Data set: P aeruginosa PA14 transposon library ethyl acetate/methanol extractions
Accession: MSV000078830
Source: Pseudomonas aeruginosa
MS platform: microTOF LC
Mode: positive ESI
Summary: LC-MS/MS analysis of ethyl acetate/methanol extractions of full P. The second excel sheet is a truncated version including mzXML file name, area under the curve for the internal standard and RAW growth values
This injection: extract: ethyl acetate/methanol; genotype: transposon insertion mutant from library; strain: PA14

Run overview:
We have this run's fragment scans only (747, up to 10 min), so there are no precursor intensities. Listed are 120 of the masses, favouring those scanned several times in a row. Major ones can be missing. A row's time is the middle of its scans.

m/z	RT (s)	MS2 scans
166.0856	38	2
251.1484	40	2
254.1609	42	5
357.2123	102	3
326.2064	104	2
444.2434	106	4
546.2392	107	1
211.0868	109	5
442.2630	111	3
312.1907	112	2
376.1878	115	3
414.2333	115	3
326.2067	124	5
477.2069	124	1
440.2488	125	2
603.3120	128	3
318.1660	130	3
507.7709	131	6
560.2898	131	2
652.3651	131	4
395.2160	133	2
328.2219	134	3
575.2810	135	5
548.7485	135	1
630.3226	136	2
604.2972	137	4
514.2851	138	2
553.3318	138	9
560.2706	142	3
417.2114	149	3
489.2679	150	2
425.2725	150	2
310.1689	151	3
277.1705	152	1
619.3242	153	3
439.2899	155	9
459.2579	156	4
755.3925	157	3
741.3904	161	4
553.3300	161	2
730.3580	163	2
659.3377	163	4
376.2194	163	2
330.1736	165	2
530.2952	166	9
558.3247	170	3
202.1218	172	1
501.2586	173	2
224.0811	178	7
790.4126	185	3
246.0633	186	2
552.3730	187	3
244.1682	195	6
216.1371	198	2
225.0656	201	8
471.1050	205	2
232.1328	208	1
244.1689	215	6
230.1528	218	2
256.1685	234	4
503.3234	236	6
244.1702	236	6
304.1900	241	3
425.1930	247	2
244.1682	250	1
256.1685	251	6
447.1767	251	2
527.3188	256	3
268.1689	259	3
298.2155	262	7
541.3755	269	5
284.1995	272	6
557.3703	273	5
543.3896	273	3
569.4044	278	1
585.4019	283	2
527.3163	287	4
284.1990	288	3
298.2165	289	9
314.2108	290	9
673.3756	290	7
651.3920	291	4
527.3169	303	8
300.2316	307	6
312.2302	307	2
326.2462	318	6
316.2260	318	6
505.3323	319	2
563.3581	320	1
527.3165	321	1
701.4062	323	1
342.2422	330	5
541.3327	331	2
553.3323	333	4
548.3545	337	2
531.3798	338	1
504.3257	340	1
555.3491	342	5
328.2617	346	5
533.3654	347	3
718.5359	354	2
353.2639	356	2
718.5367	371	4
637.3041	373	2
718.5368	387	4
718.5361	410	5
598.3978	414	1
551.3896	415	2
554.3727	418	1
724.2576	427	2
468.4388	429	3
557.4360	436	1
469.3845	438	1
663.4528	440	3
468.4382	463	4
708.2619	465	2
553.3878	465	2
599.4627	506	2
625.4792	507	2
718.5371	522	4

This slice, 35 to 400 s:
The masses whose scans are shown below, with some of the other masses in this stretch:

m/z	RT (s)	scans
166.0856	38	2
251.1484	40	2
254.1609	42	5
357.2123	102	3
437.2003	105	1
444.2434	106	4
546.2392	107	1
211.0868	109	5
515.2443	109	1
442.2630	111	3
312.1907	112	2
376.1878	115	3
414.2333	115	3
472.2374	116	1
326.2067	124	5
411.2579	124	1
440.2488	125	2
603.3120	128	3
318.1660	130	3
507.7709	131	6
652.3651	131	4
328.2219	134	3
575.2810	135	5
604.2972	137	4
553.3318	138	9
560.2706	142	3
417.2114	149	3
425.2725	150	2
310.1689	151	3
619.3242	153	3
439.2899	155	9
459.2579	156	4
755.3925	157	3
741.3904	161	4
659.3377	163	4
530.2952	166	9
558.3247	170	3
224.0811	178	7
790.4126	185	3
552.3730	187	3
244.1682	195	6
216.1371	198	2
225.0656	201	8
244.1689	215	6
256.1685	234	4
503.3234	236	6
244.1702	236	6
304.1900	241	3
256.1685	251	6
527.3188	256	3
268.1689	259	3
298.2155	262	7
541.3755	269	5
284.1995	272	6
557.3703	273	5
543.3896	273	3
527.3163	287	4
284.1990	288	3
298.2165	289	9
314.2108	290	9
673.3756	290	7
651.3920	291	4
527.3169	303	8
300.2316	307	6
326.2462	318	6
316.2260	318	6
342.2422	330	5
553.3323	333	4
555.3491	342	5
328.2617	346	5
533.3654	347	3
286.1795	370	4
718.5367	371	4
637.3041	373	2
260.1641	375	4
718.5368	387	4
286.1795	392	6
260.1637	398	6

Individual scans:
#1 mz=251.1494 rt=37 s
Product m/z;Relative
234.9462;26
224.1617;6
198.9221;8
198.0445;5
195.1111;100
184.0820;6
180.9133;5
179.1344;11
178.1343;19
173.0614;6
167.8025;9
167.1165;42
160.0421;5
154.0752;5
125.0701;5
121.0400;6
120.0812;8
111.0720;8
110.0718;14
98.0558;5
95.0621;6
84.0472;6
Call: C12H19N4O2+; most likely C12H18N4O2 as [M+H]+. No structure assigned. This scan alone may not settle the call.
Fragment ions: 95.0621 C5H7N2+; 110.0718 C5H8N3+; 120.0812 C8H10N+; 121.0400 C6H5N2O+; 125.0701 C6H9N2O+; 167.1165 C9H15N2O+ (loss of C3H4N2O); 178.1343 C10H16N3+ (loss of C2H3NO2); 195.1111 C10H15N2O2+ (loss of C2H4N2)
Candidates for C12H18N4O2 [M+H]+, with the chance of each: 0.30 Cyclo(histidyl-leucyl), CC(C)CC1NC(=O)C(Cc2cnc[nH]2)NC1=O; 0.70 not listed

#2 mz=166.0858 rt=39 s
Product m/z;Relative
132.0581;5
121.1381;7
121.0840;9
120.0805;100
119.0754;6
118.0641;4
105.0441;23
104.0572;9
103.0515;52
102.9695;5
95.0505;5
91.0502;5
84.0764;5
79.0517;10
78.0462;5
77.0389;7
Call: [M+H]+ of C9H11NO2; best candidate, uncertain: Phenylalanine, NC(Cc1ccccc1)C(=O)O. This scan alone may not settle the call.
Fragment ions: 77.0389 C6H5+ (loss of C3H7NO2); 95.0505 C6H7O+ (loss of C3H5NO); 120.0805 C8H10N+ (loss of CH2O2)
Candidates for C9H11NO2 [M+H]+, with the chance of each: 0.55 Phenylalanine, NC(Cc1ccccc1)C(=O)O; 0.45 not listed

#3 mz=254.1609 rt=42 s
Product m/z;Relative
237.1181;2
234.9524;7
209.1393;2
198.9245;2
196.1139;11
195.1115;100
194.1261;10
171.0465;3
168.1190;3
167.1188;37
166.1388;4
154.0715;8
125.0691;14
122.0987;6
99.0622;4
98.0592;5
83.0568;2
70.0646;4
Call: [M+H]+ of C11H19N5O2; a weak lead is Verpacamide A, NC(N)=NCCCC1NC(=O)C2CCCN2C1=O or something close to it. Class: Carboxylic acids and derivatives.
Fragment ions: 98.0592 C5H8NO+; 154.0715 C5H8N5O+; 167.1188 C9H15N2O+ (loss of C2H5N3O)

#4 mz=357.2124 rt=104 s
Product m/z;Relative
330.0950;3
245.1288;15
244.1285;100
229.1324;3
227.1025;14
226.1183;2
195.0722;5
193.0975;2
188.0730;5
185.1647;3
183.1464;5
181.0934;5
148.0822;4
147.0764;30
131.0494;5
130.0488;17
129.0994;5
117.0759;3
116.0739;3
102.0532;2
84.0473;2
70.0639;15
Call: [M+H]+ of C16H28N4O5; a weak lead is Ile-Pro-Gln, CCC(C)C(N)C(=O)N1CCCC1C(=O)NC(CCC(N)=O)C(=O)O or something close to it.
Fragment ions: 70.0639 C4H8N+; 130.0488 C5H8NO3+; 147.0764 C5H11N2O3+; 181.0934 C4H13N4O4+; 195.0722 C4H11N4O5+; 227.1025 C10H15N2O4+; 244.1285 C10H18N3O4+
Candidates for C16H28N4O5 [M+H]+, with the chance of each: 0.38 Ile-Pro-Gln, CCC(C)C(N)C(=O)N1CCCC1C(=O)NC(CCC(N)=O)C(=O)O; 0.20 Leu-Pro-Gln, CC(C)CC(N)C(=O)N1CCCC1C(=O)NC(CCC(N)=O)C(=O)O; 0.42 not listed

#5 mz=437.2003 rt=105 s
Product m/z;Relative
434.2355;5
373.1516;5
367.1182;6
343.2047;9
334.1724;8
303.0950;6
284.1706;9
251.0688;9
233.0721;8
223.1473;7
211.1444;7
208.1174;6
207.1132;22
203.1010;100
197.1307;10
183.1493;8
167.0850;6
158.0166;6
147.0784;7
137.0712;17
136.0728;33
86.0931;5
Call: C20H29N4O7+; most likely C20H28N4O7 as [M+H]+. No structure assigned. This scan alone may not settle the call.
Fragment ions: 137.0712 C7H9N2O+; 167.0850 C13H11+; 183.1493 C10H19N2O+; 203.1010 C8H15N2O4+; 207.1132 C11H15N2O2+; 211.1444 C11H19N2O2+; 223.1473 C17H19+; 233.0721 C15H9N2O+; 251.0688 C11H11N2O5+; 373.1516 C18H21N4O5+
Candidates for C20H28N4O7 [M+H]+, with the chance of each: 0.15 CC(N)C(=O)NC(Cc1ccc(O)cc1)C(=O)N1CCCC1C(=O)NC(CO)C(=O)O (in silico); 0.85 not listed

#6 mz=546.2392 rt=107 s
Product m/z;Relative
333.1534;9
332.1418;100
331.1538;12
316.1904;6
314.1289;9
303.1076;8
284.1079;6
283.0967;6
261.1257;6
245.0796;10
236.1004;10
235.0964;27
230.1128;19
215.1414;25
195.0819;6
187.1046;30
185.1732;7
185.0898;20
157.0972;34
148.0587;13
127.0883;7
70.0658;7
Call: C22H36N5O11+; most likely C22H35N5O11 as [M+H]+. No structure assigned. Class: Polypeptides. This scan alone may not settle the call.
Fragment ions: 70.0658 C4H8N+; 127.0883 C6H11N2O+; 157.0972 C7H13N2O2+; 195.0819 C14H11O+; 230.1128 C9H16N3O4+; 303.1076 C13H19O8+; 314.1289 C8H20N5O8+; 316.1904 C19H26NO3+
Candidates for C22H35N5O11 [M+H]+, with the chance of each: 0.17 CC(C)C(NC(=O)C(N)CC(=O)O)C(=O)N1CCCC1C(=O)NC(CO)C(=O)NC(CCC(=O)O)C(=O)O (in silico); 0.83 not listed

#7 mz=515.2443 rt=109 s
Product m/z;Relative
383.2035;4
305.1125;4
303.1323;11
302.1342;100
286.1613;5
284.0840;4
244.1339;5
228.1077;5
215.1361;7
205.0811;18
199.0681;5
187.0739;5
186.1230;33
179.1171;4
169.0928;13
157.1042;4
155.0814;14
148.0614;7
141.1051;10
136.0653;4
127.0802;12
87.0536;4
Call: C21H35N6O9+; most likely C21H34N6O9 as [M+H]+. No structure assigned. This scan alone may not settle the call.
Fragment ions: 155.0814 C7H11N2O2+; 179.1171 C10H15N2O+; 186.1230 C8H16N3O2+; 244.1339 C15H18NO2+; 284.0840 C6H14N5O8+; 286.1613 C9H24N3O7+; 383.2035 C16H27N6O5+
Candidates for C21H34N6O9 [M+H]+, with the chance of each: 0.17 CC(C)C(NC(=O)C(N)CC(N)=O)C(=O)N1CCCC1C(=O)NCC(=O)NC(CCC(=O)O)C(=O)O (in silico); 0.83 not listed

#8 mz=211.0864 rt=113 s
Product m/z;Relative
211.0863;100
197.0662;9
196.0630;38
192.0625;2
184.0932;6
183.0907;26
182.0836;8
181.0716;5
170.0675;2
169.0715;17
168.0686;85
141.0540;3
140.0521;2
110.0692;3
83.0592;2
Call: Best ion formula, uncertain: C13H11N2O+. This scan alone may not settle the call.
Fragment ions: 183.0907 C12H11N2+ (loss of CO); 211.0863 C13H11N2O+ precursor
Candidates, with the chance of each: 0.38 Pyocyanin, C[n+]1c2ccccc2nc2c([O-])cccc21 as [M+H]+; 0.05 C[n+]1c2ccccc2nc2cc(O)ccc21 as [M]+; 0.57 not listed

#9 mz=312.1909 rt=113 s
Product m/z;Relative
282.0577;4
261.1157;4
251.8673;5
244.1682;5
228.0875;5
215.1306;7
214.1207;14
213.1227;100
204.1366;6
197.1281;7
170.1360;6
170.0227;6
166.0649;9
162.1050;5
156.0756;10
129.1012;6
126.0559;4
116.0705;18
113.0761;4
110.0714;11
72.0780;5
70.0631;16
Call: Likely Val-pro-pro, CC(C)C(N)C(=O)N1CCCC1C(=O)N1CCCC1C(=O)O or a close isomer (C15H25N3O4, [M+H]+).
Fragment ions: 110.0714 C5H8N3+; 116.0705 C5H10NO2+; 126.0559 C6H8NO2+; 129.1012 C6H13N2O+; 156.0756 C6H10N3O2+; 166.0649 C12H8N+; 197.1281 C10H17N2O2+; 213.1227 C10H17N2O3+ (loss of C5H9NO); 244.1682 C11H22N3O3+ (loss of C4H4O)
Candidates for C15H25N3O4 [M+H]+, with the chance of each: 0.43 Val-pro-pro, CC(C)C(N)C(=O)N1CCCC1C(=O)N1CCCC1C(=O)O; 0.04 CCCC(N)C(=O)N1CCCC1C(=O)N1CCCC1C(=O)O (in silico); 0.53 not listed

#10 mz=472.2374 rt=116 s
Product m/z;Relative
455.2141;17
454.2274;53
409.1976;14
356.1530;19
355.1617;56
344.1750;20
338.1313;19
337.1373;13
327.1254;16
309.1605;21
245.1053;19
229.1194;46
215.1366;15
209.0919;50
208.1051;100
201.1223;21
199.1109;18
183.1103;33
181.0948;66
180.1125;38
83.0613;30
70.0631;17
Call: C20H34N5O8+; most likely C20H33N5O8 as [M+H]+. No structure assigned. This scan alone may not settle the call.
Fragment ions: 83.0613 C4H7N2+; 180.1125 C9H14N3O+; 183.1103 C4H15N4O4+; 199.1109 C14H15O+; 201.1223 C9H17N2O3+; 208.1051 C5H14N5O4+; 209.0919 C10H13N2O3+; 229.1194 C10H17N2O4+; 309.1605 C19H21N2O2+; 355.1617 C15H23N4O6+; 356.1530 C14H22N5O6+; 454.2274 C20H32N5O7+ (loss of H2O); 455.2141 C20H31N4O8+ (loss of NH3)

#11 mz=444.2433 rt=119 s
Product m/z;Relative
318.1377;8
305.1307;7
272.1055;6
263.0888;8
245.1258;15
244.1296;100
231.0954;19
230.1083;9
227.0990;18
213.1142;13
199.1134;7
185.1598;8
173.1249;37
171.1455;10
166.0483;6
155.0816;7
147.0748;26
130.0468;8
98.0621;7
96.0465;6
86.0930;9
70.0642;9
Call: C19H34N5O7+; most likely C19H33N5O7 as [M+H]+. No structure assigned. This scan alone may not settle the call.
Fragment ions: 70.0642 C4H8N+; 155.0816 C7H11N2O2+; 199.1134 C14H15O+; 227.0990 C5H15N4O6+; 244.1296 C10H18N3O4+; 245.1258 C9H17N4O4+; 263.0888 C9H15N2O7+; 305.1307 C12H21N2O7+; 318.1377 C11H20N5O6+
Candidates for C19H33N5O7 [M+H]+, with the chance of each: 0.06 CC(C)C(NC(=O)C(N)C(C)O)C(=O)N1CCCC1C(=O)NC(CCC(N)=O)C(=O)O (in silico); 0.04 CCC(C)C(NC(=O)C(N)CO)C(=O)N1CCCC1C(=O)NC(CCC(N)=O)C(=O)O (in silico); 0.90 not listed

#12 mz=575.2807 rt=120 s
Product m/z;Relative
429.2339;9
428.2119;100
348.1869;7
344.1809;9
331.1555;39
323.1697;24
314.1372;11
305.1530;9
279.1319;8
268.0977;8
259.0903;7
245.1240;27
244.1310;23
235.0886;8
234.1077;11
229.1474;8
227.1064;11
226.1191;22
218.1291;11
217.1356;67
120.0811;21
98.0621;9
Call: [M+H]+ of C27H38N6O8; a weak lead is NC(=O)CCC(NC(=O)C1CCCN1C(=O)C1CCCN1C(=O)C(N)Cc1ccccc1)C(=O)NC(CO)C(=O)O or something close to it. This scan alone may not settle the call.
Fragment ions: 120.0811 C8H10N+; 217.1356 C13H17N2O+; 218.1291 C12H16N3O+; 226.1191 C10H16N3O3+; 229.1474 C13H17N4+; 234.1077 C8H16N3O5+; 235.0886 C15H11N2O+; 245.1240 C9H17N4O4+; 268.0977 C16H14NO3+; 348.1869 C13H26N5O6+

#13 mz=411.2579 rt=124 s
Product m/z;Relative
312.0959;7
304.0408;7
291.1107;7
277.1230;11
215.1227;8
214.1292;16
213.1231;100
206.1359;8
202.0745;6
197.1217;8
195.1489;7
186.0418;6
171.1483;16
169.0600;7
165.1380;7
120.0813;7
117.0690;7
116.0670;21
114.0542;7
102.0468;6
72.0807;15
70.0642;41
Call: [M+H]+ of C20H34N4O5; a weak lead is CC(C)C(N)C(=O)NC(C(=O)N1CCCC1C(=O)N1CCCC1C(=O)O)C(C)C or something close to it.
Fragment ions: 70.0642 C4H8N+; 72.0807 C4H10N+; 114.0542 C5H8NO2+; 120.0813 C8H10N+; 165.1380 C10H17N2+; 169.0600 C7H9N2O3+; 171.1483 C9H19N2O+; 195.1489 C11H19N2O+; 213.1231 C10H17N2O3+

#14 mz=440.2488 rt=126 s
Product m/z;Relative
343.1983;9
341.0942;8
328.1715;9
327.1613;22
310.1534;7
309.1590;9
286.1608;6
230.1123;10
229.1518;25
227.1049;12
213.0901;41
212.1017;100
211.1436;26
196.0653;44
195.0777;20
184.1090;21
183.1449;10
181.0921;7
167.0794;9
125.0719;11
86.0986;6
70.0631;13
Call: Best ion formula, uncertain: C20H34N5O6+. This scan alone may not settle the call.
Fragment ions: 125.0719 C6H9N2O+; 181.0921 C4H13N4O4+; 184.1090 C8H14N3O2+; 195.0777 C9H11N2O3+; 211.1436 C11H19N2O2+; 212.1017 C9H14N3O3+; 213.0901 C14H13O2+; 230.1123 C9H16N3O4+; 328.1715 C16H26NO6+; 343.1983 C15H27N4O5+ (loss of C5H7NO)

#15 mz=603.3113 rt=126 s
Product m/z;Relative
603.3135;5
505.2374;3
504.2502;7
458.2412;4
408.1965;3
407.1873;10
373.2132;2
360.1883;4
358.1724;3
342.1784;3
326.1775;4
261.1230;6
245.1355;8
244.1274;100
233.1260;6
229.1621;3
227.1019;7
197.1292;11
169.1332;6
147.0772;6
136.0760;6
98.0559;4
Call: Likely CC(C)C(N)C(=O)N1CCCC1C(=O)NC(Cc1ccc(O)cc1)C(=O)N1CCCC1C(=O)NC(CCC(N)=O)C(=O)O or a close isomer (C29H42N6O8, [M+H]+). This scan alone may not settle the call.
Fragment ions: 136.0760 C8H10NO+; 147.0772 C5H11N2O3+; 169.1332 C9H17N2O+; 197.1292 C10H17N2O2+; 261.1230 C14H17N2O3+; 504.2502 C24H34N5O7+ (loss of C5H9NO); 603.3135 C29H43N6O8+ precursor

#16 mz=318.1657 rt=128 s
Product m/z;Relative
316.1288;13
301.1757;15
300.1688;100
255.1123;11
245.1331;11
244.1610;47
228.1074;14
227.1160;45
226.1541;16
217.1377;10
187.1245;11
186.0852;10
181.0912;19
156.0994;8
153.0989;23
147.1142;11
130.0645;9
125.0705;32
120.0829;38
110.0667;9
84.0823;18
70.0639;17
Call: Best ion formula, uncertain: C13H24N3O6+. The call may need more than this one scan. Much of the strong signal is not assigned to this ion.

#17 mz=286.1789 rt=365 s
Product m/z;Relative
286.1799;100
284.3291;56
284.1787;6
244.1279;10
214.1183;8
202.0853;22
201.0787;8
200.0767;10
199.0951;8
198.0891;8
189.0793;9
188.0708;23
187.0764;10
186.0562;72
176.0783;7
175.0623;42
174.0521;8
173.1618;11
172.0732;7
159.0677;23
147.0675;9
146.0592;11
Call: C18H24NO2+; most likely C18H23NO2 as [M+H]+. No structure assigned.
Fragment ions: 146.0592 C9H8NO+; 186.0562 C11H8NO2+; 187.0764 C12H11O2+ (loss of C6H13N); 188.0708 C11H10NO2+ (loss of C7H14); 198.0891 C13H12NO+ (loss of C5H12O); 202.0853 C12H12NO2+ (loss of C6H12); 286.1799 C18H24NO2+ precursor
Candidates for C18H23NO2 [M+H]+, with the chance of each: 0.13 1-hydroxy-2-(non-1-en-1-yl)quinolin-4-one, CCCCCCCC=Cc1cc(=O)c2ccccc2n1O; 0.87 not listed

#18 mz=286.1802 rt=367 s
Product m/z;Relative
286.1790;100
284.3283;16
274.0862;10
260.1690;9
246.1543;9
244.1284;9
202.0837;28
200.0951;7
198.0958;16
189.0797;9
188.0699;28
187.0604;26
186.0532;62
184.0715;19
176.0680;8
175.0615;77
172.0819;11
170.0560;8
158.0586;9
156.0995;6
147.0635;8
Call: C18H24NO2+; most likely C18H23NO2 as [M+H]+. No structure assigned.
Fragment ions: 158.0586 C10H8NO+; 186.0532 C11H8NO2+; 188.0699 C11H10NO2+ (loss of C7H14); 286.1790 C18H24NO2+ precursor

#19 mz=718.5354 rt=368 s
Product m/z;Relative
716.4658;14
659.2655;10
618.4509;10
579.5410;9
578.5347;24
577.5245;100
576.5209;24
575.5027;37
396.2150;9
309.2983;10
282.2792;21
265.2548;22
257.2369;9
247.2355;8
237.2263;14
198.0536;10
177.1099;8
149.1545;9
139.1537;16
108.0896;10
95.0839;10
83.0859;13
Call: Best ion formula, uncertain: C39H77NO8P+.
Fragment ions: 83.0859 C6H11+; 95.0839 C7H11+; 265.2548 C18H33O+; 282.2792 C18H36NO+; 396.2150 C17H35NO7P+; 575.5027 C37H67O4+; 577.5245 C37H69O4+; 618.4509 C33H65NO7P+

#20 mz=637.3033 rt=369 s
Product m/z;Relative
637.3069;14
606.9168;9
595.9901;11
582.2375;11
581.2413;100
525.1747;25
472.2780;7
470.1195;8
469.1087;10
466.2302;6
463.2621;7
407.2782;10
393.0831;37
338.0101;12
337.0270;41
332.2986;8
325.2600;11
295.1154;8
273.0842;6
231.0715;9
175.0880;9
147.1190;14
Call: Best ion formula, uncertain: C33H51O8P2+.
Fragment ions: 393.0831 C15H23O8P2+; 407.2782 C24H39O5+; 525.1747 C25H35O8P2+; 581.2413 C29H43O8P2+ (loss of C4H8); 637.3069 C33H51O8P2+ precursor
Candidates for C33H50O8P2 [M+H]+, with the chance of each: 0.47 CC(C)(C)c1ccc(OP2(=O)OCC3(CO2)COP(=O)(Oc2ccc(C(C)(C)C)cc2C(C)(C)C)OC3)c(C(C)(C)C)c1; 0.53 not listed

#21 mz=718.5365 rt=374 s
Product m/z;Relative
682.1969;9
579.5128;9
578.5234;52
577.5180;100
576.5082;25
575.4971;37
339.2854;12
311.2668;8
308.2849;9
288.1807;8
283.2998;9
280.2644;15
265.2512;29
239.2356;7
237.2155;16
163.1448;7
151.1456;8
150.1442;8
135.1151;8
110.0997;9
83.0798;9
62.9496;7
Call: C39H77NO8P+; most likely C39H76NO8P as [M+H]+. No structure assigned.
Fragment ions: 135.1151 C10H15+; 239.2356 C16H31O+; 265.2512 C18H33O+; 280.2644 C18H34NO+; 283.2998 C19H39O+; 288.1807 C14H26NO5+; 339.2854 C21H39O3+; 576.5082 C33H71NO4P+; 577.5180 C37H69O4+; 578.5234 C33H73NO4P+; 579.5128 C33H72O5P+

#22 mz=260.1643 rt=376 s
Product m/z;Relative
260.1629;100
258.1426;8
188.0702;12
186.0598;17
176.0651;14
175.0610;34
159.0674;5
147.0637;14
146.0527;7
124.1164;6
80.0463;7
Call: Best ion formula, uncertain: C16H22NO2+. This scan alone may not settle the call.

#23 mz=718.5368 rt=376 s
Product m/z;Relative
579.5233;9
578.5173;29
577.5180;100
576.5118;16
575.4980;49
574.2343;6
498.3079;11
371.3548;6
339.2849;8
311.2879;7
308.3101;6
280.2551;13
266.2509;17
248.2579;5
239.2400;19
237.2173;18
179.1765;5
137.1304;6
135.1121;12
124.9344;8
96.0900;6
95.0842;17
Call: A weak lead: PE 34:1, C39H76NO8P, [M+H]+. This scan alone may not settle the call.
Fragment ions: 95.0842 C7H11+; 266.2509 C17H32NO+; 576.5118 C33H71NO4P+; 577.5180 C37H69O4+; 578.5173 C36H68NO4+

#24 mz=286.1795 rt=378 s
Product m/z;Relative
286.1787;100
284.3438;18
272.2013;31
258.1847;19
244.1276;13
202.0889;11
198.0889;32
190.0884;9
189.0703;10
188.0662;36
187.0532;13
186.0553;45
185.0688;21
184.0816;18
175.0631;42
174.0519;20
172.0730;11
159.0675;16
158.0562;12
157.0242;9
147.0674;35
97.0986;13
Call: Best ion formula, uncertain: C18H24NO2+. Much of the strong signal is not assigned to this ion.

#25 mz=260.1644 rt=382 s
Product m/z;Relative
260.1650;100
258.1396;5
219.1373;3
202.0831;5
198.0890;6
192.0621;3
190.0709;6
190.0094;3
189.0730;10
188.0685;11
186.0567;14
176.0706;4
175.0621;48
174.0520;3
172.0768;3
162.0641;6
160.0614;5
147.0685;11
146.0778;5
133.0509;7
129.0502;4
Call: [M+H]+ of C16H21NO2; best candidate, uncertain: 2-heptyl-3-hydroxy-4(1H)-Quinolone, CCCCCCCc1nc2ccccc2c(O)c1O.
Fragment ions: 172.0768 C11H10NO+ (loss of C5H12O); 176.0706 C10H10NO2+ (loss of C6H12); 188.0685 C11H10NO2+ (loss of C5H12); 198.0890 C13H12NO+; 219.1373 C14H19O2+ (loss of C2H3N); 260.1650 C16H22NO2+ precursor
Candidates for C16H21NO2 [M+H]+, with the chance of each: 0.52 2-heptyl-3-hydroxy-4(1H)-Quinolone, CCCCCCCc1nc2ccccc2c(O)c1O; 0.48 not listed

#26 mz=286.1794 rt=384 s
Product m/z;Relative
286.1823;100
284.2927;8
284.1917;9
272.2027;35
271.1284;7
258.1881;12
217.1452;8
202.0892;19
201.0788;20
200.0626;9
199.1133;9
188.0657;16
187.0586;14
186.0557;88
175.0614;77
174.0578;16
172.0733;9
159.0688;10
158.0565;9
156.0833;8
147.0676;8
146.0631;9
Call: C18H24NO2+; most likely C18H23NO2 as [M+H]+. No structure assigned.
Fragment ions: 186.0557 C11H8NO2+; 199.1133 C14H15O+ (loss of C4H9NO); 258.1881 C17H24NO+ (loss of CO); 286.1823 C18H24NO2+ precursor
Candidates for C18H23NO2 [M+H]+, with the chance of each: 0.44 1-hydroxy-2-(non-1-en-1-yl)quinolin-4-one, CCCCCCCC=Cc1cc(=O)c2ccccc2n1O; 0.04 3-(3-cyclohexylpropyl)-4-hydroxy-1H-quinolin-2-one, O=c1[nH]c2ccccc2c(O)c1CCCC1CCCCC1; 0.03 1-hydroxy-2-[(E)-non-2-enyl]quinolin-4-one, CCCCCCC=CCc1cc(=O)c2ccccc2n1O; 0.49 not listed

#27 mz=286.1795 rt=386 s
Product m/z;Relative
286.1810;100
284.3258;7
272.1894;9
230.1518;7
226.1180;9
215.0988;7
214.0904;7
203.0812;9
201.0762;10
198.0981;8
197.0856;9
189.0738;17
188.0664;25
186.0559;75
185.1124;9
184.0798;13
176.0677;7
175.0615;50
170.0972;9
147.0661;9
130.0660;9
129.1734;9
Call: C18H24NO2+; most likely C18H23NO2 as [M+H]+. No structure assigned. Class: Quinolines and derivatives. This scan alone may not settle the call.
Fragment ions: 130.0660 C9H8N+; 170.0972 C12H12N+; 186.0559 C11H8NO2+; 230.1518 C15H20NO+ (loss of C3H4O); 286.1810 C18H24NO2+ precursor
Candidates for C18H23NO2 [M+H]+, with the chance of each: 0.25 1-hydroxy-2-(non-1-en-1-yl)quinolin-4-one, CCCCCCCC=Cc1cc(=O)c2ccccc2n1O; 0.09 CCCCCCCC=Cc1[nH]c2ccccc2c(=O)c1O (in silico); 0.66 not listed

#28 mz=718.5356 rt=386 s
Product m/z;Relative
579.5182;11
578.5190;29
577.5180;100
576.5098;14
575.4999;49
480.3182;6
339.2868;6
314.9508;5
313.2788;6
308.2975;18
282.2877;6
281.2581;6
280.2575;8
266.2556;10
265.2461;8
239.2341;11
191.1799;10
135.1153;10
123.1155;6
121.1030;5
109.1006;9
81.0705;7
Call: C39H77NO8P+; most likely C39H76NO8P as [M+H]+. No structure assigned.
Fragment ions: 81.0705 C6H9+; 109.1006 C8H13+; 121.1030 C9H13+; 123.1155 C9H15+; 135.1153 C10H15+; 191.1799 C14H23+; 239.2341 C16H31O+; 308.2975 C20H38NO+; 339.2868 C21H39O3+; 576.5098 C33H71NO4P+; 577.5180 C37H69O4+

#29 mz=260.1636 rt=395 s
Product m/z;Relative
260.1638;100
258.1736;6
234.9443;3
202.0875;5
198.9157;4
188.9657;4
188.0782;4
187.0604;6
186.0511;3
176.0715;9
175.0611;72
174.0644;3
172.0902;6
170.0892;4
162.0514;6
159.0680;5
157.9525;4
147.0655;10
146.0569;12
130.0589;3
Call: C16H22NO2+; most likely C16H21NO2 as [M+H]+. No structure assigned. This scan alone may not settle the call.
Fragment ions: 176.0715 C10H10NO2+ (loss of C6H12); 202.0875 C12H12NO2+ (loss of C4H10); 260.1638 C16H22NO2+ precursor
Candidates for C16H21NO2 [M+H]+, with the chance of each: 0.29 2-heptyl-3-hydroxy-4(1H)-Quinolone, CCCCCCCc1nc2ccccc2c(O)c1O; 0.71 not listed

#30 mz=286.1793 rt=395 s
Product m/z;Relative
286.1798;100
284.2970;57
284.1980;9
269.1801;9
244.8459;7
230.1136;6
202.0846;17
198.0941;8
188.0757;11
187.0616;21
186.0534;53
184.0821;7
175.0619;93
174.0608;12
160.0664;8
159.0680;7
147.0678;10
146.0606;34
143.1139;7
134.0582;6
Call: Best ion formula, uncertain: C18H24NO2+.
Fragment ions: 134.0582 C8H8NO+; 146.0606 C9H8NO+; 186.0534 C11H8NO2+; 202.0846 C12H12NO2+ (loss of C6H12); 286.1798 C18H24NO2+ precursor
Candidates for C18H23NO2 [M+H]+, with the chance of each: 0.16 1-hydroxy-2-(non-1-en-1-yl)quinolin-4-one, CCCCCCCC=Cc1cc(=O)c2ccccc2n1O; 0.03 1-hydroxy-2-[(E)-non-2-enyl]quinolin-4-one, CCCCCCC=CCc1cc(=O)c2ccccc2n1O; 0.81 not listed

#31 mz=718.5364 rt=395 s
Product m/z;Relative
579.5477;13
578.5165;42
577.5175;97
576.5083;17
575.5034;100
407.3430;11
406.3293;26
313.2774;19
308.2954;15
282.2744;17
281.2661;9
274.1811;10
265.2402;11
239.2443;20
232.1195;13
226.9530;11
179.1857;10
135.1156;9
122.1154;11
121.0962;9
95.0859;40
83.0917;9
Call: Likely the lipid PE 34:1 (C39H76NO8P, [M+H]+).
Fragment ions: 95.0859 C7H11+; 135.1156 C10H15+; 232.1195 C10H18NO5+; 274.1811 C17H24NO2+; 308.2954 C20H38NO+; 406.3293 C25H44NO3+; 575.5034 C37H67O4+; 577.5175 C37H69O4+; 578.5165 C36H68NO4+

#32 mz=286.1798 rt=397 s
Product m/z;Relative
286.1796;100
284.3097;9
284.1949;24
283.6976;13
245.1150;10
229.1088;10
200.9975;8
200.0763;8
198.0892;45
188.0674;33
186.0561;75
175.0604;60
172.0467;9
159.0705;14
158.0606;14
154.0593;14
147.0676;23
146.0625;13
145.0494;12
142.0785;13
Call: Best ion formula, uncertain: C18H24NO2+.

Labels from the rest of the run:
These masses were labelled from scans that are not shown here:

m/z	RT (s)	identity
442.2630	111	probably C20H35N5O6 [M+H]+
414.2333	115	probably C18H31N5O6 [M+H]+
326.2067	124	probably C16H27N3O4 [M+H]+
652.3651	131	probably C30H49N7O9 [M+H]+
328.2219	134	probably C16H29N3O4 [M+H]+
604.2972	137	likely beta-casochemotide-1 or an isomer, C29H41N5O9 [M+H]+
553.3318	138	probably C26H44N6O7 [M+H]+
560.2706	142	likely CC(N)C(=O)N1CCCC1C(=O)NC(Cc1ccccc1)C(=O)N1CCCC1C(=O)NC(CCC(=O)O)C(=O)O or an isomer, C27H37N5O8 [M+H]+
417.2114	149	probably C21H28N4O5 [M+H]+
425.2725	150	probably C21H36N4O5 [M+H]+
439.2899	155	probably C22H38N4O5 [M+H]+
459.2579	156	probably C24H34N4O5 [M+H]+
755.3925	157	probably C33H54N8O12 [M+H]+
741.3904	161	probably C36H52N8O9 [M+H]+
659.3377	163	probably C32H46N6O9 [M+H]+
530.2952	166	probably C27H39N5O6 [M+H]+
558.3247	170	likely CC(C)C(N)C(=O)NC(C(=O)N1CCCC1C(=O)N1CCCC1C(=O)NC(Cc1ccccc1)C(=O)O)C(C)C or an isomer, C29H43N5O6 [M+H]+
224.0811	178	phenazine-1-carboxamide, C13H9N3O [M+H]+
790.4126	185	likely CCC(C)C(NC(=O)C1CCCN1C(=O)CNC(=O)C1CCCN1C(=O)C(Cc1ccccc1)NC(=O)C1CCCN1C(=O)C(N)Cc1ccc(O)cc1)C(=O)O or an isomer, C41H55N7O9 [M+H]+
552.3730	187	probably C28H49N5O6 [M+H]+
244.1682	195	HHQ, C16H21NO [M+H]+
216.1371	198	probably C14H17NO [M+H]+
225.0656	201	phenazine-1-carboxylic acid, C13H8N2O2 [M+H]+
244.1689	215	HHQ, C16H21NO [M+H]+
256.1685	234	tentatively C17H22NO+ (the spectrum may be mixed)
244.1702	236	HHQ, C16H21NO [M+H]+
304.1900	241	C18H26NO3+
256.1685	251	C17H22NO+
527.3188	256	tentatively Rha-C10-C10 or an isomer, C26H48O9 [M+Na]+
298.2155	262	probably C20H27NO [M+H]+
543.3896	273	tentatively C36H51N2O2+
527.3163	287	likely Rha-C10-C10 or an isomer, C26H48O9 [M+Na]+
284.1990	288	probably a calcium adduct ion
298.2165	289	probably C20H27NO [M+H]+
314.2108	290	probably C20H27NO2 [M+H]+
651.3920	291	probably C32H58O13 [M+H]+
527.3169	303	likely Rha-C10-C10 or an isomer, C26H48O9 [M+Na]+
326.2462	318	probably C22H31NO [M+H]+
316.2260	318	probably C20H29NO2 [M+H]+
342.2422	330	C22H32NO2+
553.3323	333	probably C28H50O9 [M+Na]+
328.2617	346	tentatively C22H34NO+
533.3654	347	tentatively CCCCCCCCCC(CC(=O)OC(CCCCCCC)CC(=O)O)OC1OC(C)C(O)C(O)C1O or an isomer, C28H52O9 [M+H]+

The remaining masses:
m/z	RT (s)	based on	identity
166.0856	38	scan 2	tentatively Phenylalanine, C9H11NO2 [M+H]+
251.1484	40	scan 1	probably C12H18N4O2 [M+H]+
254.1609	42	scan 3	tentatively Verpacamide A or an isomer, C11H19N5O2 [M+H]+
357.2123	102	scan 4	tentatively Ile-Pro-Gln or an isomer, C16H28N4O5 [M+H]+
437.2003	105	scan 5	probably C20H28N4O7 [M+H]+
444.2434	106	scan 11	probably C19H33N5O7 [M+H]+
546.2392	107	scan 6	probably C22H35N5O11 [M+H]+
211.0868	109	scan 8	tentatively C13H11N2O+
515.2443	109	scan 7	probably C21H34N6O9 [M+H]+
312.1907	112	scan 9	likely Val-pro-pro or an isomer, C15H25N3O4 [M+H]+
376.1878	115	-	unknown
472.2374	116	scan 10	probably C20H33N5O8 [M+H]+
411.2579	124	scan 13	tentatively CC(C)C(N)C(=O)NC(C(=O)N1CCCC1C(=O)N1CCCC1C(=O)O)C(C)C or an isomer, C20H34N4O5 [M+H]+
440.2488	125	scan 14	tentatively C20H34N5O6+
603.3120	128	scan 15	likely CC(C)C(N)C(=O)N1CCCC1C(=O)NC(Cc1ccc(O)cc1)C(=O)N1CCCC1C(=O)NC(CCC(N)=O)C(=O)O or an isomer, C29H42N6O8 [M+H]+
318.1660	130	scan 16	tentatively C13H24N3O6+ (the spectrum may be mixed)
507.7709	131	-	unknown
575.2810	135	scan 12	tentatively NC(=O)CCC(NC(=O)C1CCCN1C(=O)C1CCCN1C(=O)C(N)Cc1ccccc1)C(=O)NC(CO)C(=O)O or an isomer, C27H38N6O8 [M+H]+
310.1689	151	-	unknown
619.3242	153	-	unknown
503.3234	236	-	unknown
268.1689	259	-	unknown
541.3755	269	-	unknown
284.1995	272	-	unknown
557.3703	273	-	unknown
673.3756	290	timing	probably [M+Na]+ of the molecule that gives 651.3920 (C32H58O13)
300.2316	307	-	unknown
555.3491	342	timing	probably [M+Na]+ of the molecule that gives 533.3654 (C28H52O9)
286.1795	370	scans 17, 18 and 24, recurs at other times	probably C18H23NO2 [M+H]+ (perhaps background, or a peak's tail)
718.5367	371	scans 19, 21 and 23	tentatively PE 34:1, C39H76NO8P [M+H]+
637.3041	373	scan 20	tentatively C33H51O8P2+
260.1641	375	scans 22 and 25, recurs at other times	tentatively 2-heptyl-3-hydroxy-4(1H)-Quinolone, C16H21NO2 [M+H]+ (perhaps background, or a peak's tail)
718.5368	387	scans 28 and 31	likely PE 34:1, C39H76NO8P [M+H]+
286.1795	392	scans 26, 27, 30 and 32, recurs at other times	probably C18H23NO2 [M+H]+ (perhaps background, or a peak's tail)
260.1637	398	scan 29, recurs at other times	probably C16H21NO2 [M+H]+ (perhaps background, or a peak's tail)

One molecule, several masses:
- At 291 s, 2 masses probably come from one molecule, C32H58O13: 651.3920 [M+H]+ and 673.3756 [M+Na]+.
- At 347 s, 2 masses probably come from one molecule, tentatively CCCCCCCCCC(CC(=O)OC(CCCCCCC)CC(=O)O)OC1OC(C)C(O)C(O)C1O or an isomer (C28H52O9): 533.3654 [M+H]+ and 555.3491 [M+Na]+.